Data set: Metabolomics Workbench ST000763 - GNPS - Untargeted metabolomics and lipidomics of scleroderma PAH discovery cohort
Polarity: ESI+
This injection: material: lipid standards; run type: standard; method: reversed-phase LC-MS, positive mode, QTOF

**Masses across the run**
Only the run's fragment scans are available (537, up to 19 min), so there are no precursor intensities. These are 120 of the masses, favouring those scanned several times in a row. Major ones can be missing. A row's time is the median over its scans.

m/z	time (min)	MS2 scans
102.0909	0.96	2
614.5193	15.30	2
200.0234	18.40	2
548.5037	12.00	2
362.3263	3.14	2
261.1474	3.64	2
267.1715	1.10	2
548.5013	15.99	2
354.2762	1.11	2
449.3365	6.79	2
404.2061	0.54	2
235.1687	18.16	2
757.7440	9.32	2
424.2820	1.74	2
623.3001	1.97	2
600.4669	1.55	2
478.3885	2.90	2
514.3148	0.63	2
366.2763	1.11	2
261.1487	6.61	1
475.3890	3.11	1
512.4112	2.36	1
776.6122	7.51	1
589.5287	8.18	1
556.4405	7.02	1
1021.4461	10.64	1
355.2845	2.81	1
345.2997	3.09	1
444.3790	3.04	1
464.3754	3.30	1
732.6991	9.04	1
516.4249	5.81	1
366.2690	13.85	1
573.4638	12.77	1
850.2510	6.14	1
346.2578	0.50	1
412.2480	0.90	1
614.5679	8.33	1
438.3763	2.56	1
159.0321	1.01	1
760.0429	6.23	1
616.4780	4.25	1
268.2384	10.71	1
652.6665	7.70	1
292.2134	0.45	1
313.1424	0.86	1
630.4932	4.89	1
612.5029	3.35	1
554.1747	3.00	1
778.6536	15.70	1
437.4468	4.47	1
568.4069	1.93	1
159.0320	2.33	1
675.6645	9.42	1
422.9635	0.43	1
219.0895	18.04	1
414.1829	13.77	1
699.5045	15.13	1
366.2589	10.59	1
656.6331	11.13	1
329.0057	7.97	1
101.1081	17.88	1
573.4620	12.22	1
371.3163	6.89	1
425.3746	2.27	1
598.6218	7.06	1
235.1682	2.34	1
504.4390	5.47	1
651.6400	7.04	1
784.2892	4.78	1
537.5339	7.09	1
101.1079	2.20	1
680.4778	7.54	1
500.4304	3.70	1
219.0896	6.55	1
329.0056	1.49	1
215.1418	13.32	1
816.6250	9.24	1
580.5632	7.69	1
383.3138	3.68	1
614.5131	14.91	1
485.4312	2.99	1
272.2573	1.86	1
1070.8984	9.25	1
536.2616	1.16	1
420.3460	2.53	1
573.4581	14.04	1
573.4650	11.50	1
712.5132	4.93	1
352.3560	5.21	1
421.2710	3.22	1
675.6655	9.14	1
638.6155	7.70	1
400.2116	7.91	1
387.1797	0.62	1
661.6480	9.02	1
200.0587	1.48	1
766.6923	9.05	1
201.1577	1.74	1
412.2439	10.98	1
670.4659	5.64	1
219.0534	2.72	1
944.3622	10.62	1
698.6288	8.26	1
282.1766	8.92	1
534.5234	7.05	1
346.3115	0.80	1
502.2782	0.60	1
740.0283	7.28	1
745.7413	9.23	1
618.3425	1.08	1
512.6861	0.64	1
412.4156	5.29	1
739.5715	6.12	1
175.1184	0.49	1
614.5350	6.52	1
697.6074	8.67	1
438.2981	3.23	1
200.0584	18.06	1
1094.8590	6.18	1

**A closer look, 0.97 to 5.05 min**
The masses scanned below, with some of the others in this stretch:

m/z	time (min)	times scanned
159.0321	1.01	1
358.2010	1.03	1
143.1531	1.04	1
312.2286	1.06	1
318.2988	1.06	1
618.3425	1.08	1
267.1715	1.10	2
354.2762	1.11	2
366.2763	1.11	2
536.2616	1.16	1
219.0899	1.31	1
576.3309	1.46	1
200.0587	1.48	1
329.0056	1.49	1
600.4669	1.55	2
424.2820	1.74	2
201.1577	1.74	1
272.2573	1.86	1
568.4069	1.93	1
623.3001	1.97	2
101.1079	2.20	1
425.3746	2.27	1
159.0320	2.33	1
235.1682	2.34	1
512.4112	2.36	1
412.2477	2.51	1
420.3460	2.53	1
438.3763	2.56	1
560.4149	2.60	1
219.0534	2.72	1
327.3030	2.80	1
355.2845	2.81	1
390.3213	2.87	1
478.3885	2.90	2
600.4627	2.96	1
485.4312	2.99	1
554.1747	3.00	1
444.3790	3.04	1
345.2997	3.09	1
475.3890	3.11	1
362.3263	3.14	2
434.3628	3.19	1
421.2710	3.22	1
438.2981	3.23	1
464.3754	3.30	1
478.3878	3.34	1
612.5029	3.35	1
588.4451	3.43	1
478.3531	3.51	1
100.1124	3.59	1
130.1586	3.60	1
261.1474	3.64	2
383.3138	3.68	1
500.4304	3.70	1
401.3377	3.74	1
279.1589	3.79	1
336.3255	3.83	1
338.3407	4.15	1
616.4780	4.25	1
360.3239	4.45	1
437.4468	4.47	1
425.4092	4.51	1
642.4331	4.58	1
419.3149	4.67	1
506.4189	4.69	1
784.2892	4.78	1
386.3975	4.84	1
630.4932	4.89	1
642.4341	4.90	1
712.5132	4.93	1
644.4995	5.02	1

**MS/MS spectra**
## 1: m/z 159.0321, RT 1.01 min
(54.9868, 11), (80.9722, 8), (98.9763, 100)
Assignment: Likely inorganic or metal-containing ion. This scan alone may not settle the call.

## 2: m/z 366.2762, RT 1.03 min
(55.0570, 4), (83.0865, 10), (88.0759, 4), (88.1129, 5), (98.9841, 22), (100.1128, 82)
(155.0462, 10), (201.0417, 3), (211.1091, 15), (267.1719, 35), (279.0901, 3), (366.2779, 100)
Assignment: Ion formula probably C18H41NO4P+.
Peak assignments: 83.0865: C6H11+; 88.0759: C4H10NO+; 88.1129: C5H14N+; 98.9841: H4O4P+; 100.1128: C6H14N+; 155.0462: C4H12O4P+; 211.1091: C8H20O4P+; 267.1719: C12H28O4P+; 366.2779: C18H41NO4P+ precursor

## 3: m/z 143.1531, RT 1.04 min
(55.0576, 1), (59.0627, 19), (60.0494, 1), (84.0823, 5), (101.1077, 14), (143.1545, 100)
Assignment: C8H19N2+; most likely C8H18N2 as [M+H]+. No structure assigned.

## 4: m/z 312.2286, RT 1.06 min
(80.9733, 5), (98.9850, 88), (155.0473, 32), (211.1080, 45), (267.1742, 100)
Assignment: C14H35NO4P+; most likely C14H31O4P as [M+NH4]+. No structure assigned.
Structure candidates for C14H31O4P [M+NH4]+, most likely first: dibutyl hexyl phosphate, CCCCCCOP(=O)(OCCCC)OCCCC 0.12; something else 0.88
Peak assignments: 80.9733: H2O3P+; 98.9850: H4O4P+; 155.0473: C4H12O4P+; 267.1742: C12H28O4P+

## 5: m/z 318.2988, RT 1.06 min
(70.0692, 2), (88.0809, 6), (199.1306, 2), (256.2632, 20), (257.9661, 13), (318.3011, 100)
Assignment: C18H40NO3+; most likely C18H39NO3 as [M+H]+. No structure assigned.
Peak assignments: 256.2632: C16H34NO+; 318.3011: C18H40NO3+ precursor

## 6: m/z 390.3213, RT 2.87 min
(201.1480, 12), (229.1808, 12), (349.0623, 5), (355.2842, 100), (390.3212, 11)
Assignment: Composition C21H44NO5+; not identified further.
Peak assignments: 201.1480: C11H21O3+; 229.1808: C13H25O3+; 355.2842: C21H39O4+; 390.3212: C21H44NO5+ precursor

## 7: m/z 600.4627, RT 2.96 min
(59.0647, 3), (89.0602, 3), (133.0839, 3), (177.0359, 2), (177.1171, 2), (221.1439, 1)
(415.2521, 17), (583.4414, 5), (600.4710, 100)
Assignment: [M+NH4]+ of C30H62O10: Polidocanol, CCCCCCCCCCCCOCCOCCOCCOCCOCCOCCOCCOCCOCCO, or an isomer much like it.
Structure candidates for C30H62O10 [M+NH4]+, most likely first: Polidocanol, CCCCCCCCCCCCOCCOCCOCCOCCOCCOCCOCCOCCOCCO 0.33; CCCCCCCCCCC(C)OCCOCCOCCOCCOCCOCCOCCOCCOCCO (in silico) 0.03; something else 0.64
Peak assignments: 89.0602: C4H9O2+; 415.2521: C18H39O10+; 583.4414: C30H63O10+; 600.4710: C30H66NO10+ precursor

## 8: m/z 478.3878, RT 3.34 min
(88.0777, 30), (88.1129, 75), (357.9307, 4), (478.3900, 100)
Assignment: Composition C29H52NO4+; not identified further. This scan alone may not settle the call.
Peak assignments: 88.1129: C5H14N+; 478.3900: C29H52NO4+ precursor

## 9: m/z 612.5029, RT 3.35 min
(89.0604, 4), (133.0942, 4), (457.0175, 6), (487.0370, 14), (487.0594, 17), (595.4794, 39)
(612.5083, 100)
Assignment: Losses from the precursor: NH3 to 595.4794. By mass alone: 89.0604 C4H9O2+.

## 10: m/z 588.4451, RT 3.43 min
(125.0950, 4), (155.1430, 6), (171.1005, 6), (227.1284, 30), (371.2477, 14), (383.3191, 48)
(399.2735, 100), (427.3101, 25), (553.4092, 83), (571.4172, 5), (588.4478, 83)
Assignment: Ion formula probably C32H62NO8+.
Peak assignments: 125.0950: C8H13O+; 155.1430: C10H19O+; 171.1005: C9H15O3+; 227.1284: C12H19O4+; 399.2735: C22H39O6+; 553.4092: C32H57O7+; 571.4172: C32H59O8+; 588.4478: C32H62NO8+ precursor

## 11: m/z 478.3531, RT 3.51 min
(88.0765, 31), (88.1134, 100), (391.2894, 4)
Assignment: Formula candidates: C28H48NO5+ 0.66. If right, neutral C28H47NO5, [M+H]+. Under C28H48NO5+: assigned ions: 88.1134 C5H14N+, 88.0765 C4H10NO+.

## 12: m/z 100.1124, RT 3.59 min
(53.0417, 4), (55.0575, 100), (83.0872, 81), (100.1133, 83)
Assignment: Composition C6H14N+; not identified further.

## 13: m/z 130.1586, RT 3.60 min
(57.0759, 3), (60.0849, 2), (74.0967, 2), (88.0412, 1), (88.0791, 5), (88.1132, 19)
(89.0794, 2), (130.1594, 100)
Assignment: Ion formula probably C8H20N+. This scan alone may not settle the call.
Peak assignments: 74.0967: C4H12N+; 88.1132: C5H14N+; 130.1594: C8H20N+ precursor

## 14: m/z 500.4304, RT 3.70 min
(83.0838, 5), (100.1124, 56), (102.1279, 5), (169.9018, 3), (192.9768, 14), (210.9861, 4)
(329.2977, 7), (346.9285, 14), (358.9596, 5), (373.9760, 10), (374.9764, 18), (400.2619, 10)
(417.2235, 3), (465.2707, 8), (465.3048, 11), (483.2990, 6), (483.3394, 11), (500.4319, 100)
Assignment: Ion formula probably C29H58NO5+.

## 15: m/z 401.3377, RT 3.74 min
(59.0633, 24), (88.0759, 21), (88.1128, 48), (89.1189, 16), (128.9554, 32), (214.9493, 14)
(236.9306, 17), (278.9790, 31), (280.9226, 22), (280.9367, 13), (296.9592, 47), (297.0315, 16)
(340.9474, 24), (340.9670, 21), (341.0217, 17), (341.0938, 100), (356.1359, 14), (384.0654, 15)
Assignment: By mass alone: 88.1128 C5H14N+, 88.0759 C4H10NO+.

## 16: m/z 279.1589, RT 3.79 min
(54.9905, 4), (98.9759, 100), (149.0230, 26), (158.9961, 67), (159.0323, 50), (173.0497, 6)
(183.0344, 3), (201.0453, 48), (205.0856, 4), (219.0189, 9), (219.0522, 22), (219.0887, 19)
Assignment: Likely calcium adduct ion: CaC10H27N2O4+.

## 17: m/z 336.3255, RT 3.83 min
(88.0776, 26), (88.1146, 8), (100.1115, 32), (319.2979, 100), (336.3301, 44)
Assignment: Ion formula probably C22H42NO+.
Peak assignments: 100.1115: C6H14N+; 319.2979: C22H39O+; 336.3301: C22H42NO+ precursor

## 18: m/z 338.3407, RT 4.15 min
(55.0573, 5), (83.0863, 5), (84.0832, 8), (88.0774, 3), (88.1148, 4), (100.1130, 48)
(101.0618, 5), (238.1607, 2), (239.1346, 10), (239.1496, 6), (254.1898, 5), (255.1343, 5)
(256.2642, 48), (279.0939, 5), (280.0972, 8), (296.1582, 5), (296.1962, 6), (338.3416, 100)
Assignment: Ion formula probably C22H44NO+. This scan alone may not settle the call.
Peak assignments: 83.0863: C6H11+; 100.1130: C6H14N+; 256.2642: C16H34NO+; 338.3416: C22H44NO+ precursor

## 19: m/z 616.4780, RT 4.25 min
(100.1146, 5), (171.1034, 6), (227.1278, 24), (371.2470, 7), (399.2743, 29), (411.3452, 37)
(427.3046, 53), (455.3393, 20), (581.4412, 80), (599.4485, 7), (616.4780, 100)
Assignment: Ion formula probably C34H66NO8+.
Peak assignments: 227.1278: C12H19O4+; 399.2743: C22H39O6+; 411.3452: C25H47O4+; 427.3046: C24H43O6+; 455.3393: C26H47O6+; 581.4412: C34H61O7+; 599.4485: C34H63O8+; 616.4780: C34H66NO8+ precursor

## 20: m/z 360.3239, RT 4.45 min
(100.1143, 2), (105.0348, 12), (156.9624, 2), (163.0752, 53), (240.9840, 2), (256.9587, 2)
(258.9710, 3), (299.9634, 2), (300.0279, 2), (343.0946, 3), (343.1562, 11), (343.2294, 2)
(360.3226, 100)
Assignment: Composition C22H43NNaO+; not identified further. This ion alone may not settle the call.

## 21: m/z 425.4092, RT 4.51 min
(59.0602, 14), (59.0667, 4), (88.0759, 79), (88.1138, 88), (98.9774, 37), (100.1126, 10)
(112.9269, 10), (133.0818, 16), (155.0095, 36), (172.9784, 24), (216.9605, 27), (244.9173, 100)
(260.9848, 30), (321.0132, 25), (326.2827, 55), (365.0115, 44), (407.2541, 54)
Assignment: By mass alone: 100.1126 C6H14N+, 88.0759 C4H10NO+, 59.0602 C2H7N2+.

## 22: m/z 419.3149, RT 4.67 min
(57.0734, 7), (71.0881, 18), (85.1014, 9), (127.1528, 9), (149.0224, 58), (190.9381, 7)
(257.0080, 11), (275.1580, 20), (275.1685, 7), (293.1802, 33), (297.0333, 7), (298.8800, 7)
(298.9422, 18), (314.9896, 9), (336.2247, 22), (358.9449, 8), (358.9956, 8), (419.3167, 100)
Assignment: C26H43O4+; most likely C26H42O4 as [M+H]+. No structure assigned.

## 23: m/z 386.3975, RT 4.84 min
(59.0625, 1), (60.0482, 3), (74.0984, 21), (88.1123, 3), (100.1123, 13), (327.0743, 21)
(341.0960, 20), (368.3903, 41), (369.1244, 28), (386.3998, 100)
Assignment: C24H52NO2+; most likely C24H51NO2 as [M+H]+. No structure assigned.

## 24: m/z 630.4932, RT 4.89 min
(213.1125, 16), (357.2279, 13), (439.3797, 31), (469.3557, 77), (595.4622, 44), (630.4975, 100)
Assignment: Ion formula probably C35H68NO8+.
Peak assignments: 213.1125: C11H17O4+; 357.2279: C19H33O6+; 439.3797: C27H51O4+; 469.3557: C27H49O6+; 630.4975: C35H68NO8+ precursor

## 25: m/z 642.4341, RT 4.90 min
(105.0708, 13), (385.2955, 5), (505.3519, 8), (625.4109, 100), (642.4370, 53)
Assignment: Ion formula probably C38H60NO7+.
Structure candidates for C38H56O7 [M+NH4]+, most likely first: CCCCCCCCCCCCCCCC(=O)OCC(O)C1OC(c2ccc(C)cc2)OC2COC(c3ccc(C)cc3)OC21 (in silico) 0.10; something else 0.90
Peak assignments: 105.0708: C8H9+; 385.2955: C22H41O5+; 505.3519: C30H49O6+; 625.4109: C38H57O7+; 642.4370: C38H60NO7+ precursor

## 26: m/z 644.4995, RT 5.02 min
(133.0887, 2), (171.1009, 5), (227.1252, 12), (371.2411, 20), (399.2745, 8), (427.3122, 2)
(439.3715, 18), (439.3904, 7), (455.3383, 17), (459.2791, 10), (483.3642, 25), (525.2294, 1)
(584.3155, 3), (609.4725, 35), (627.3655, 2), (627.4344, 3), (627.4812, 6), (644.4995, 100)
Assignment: Ion formula probably C36H71NO6P+. This spectrum alone may not be enough to confirm it.

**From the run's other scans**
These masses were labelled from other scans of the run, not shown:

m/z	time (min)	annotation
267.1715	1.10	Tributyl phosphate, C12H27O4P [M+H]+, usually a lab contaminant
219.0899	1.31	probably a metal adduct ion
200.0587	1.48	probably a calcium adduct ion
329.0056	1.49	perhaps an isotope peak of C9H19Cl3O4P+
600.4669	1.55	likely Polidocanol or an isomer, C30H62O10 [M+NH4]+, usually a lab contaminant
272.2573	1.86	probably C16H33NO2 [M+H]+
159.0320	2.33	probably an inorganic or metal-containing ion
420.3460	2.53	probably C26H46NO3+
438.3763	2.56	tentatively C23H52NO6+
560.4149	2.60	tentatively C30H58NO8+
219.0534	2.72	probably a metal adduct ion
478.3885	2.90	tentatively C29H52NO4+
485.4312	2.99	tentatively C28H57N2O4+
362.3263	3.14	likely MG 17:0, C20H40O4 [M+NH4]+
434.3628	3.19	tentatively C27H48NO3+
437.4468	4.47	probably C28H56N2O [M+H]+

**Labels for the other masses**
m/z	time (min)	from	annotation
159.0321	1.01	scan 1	probably an inorganic or metal-containing ion
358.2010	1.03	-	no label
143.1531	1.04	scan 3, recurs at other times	probably C8H18N2 [M+H]+ (perhaps background, or a peak's tail)
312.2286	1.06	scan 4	probably C14H31O4P [M+NH4]+
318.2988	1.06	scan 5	probably C18H39NO3 [M+H]+
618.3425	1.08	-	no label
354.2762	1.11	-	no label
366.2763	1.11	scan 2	tentatively C18H41NO4P+
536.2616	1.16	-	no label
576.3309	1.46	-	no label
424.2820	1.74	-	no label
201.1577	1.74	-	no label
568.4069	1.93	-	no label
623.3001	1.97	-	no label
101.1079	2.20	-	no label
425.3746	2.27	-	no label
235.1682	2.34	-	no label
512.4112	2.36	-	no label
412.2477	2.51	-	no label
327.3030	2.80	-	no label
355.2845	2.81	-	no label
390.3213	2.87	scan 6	C21H44NO5+
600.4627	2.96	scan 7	Polidocanol or an isomer, C30H62O10 [M+NH4]+, usually a lab contaminant
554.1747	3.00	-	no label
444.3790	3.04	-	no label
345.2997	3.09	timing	probably [M+H]+ of the molecule that gives 362.3263 (likely MG 17:0)
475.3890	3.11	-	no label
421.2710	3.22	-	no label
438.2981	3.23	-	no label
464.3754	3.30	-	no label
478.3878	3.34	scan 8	probably C29H52NO4+
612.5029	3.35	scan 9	no label
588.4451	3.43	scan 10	tentatively C32H62NO8+
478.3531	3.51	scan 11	no label
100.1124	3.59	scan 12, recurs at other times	probably C6H14N+ (perhaps background, or a peak's tail)
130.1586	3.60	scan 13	tentatively C8H20N+
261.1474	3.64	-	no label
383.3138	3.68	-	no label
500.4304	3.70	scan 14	tentatively C29H58NO5+
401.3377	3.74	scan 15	no label
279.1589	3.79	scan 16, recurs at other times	probably a calcium adduct ion (perhaps background, or a peak's tail)
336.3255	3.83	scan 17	tentatively C22H42NO+
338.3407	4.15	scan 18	tentatively C22H44NO+
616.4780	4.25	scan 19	tentatively C34H66NO8+
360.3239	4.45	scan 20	probably C22H43NNaO+
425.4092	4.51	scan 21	no label
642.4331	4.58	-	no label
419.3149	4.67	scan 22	probably C26H42O4 [M+H]+
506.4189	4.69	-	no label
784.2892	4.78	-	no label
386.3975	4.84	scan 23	probably C24H51NO2 [M+H]+
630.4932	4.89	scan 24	tentatively C35H68NO8+
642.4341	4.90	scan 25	tentatively C38H60NO7+
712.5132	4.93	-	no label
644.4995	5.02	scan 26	tentatively C36H71NO6P+

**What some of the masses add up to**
- At 3.14 min, 2 masses probably come from one molecule, likely MG 17:0 (C20H40O4): 362.3263 [M+NH4]+ and 345.2997 [M+H]+.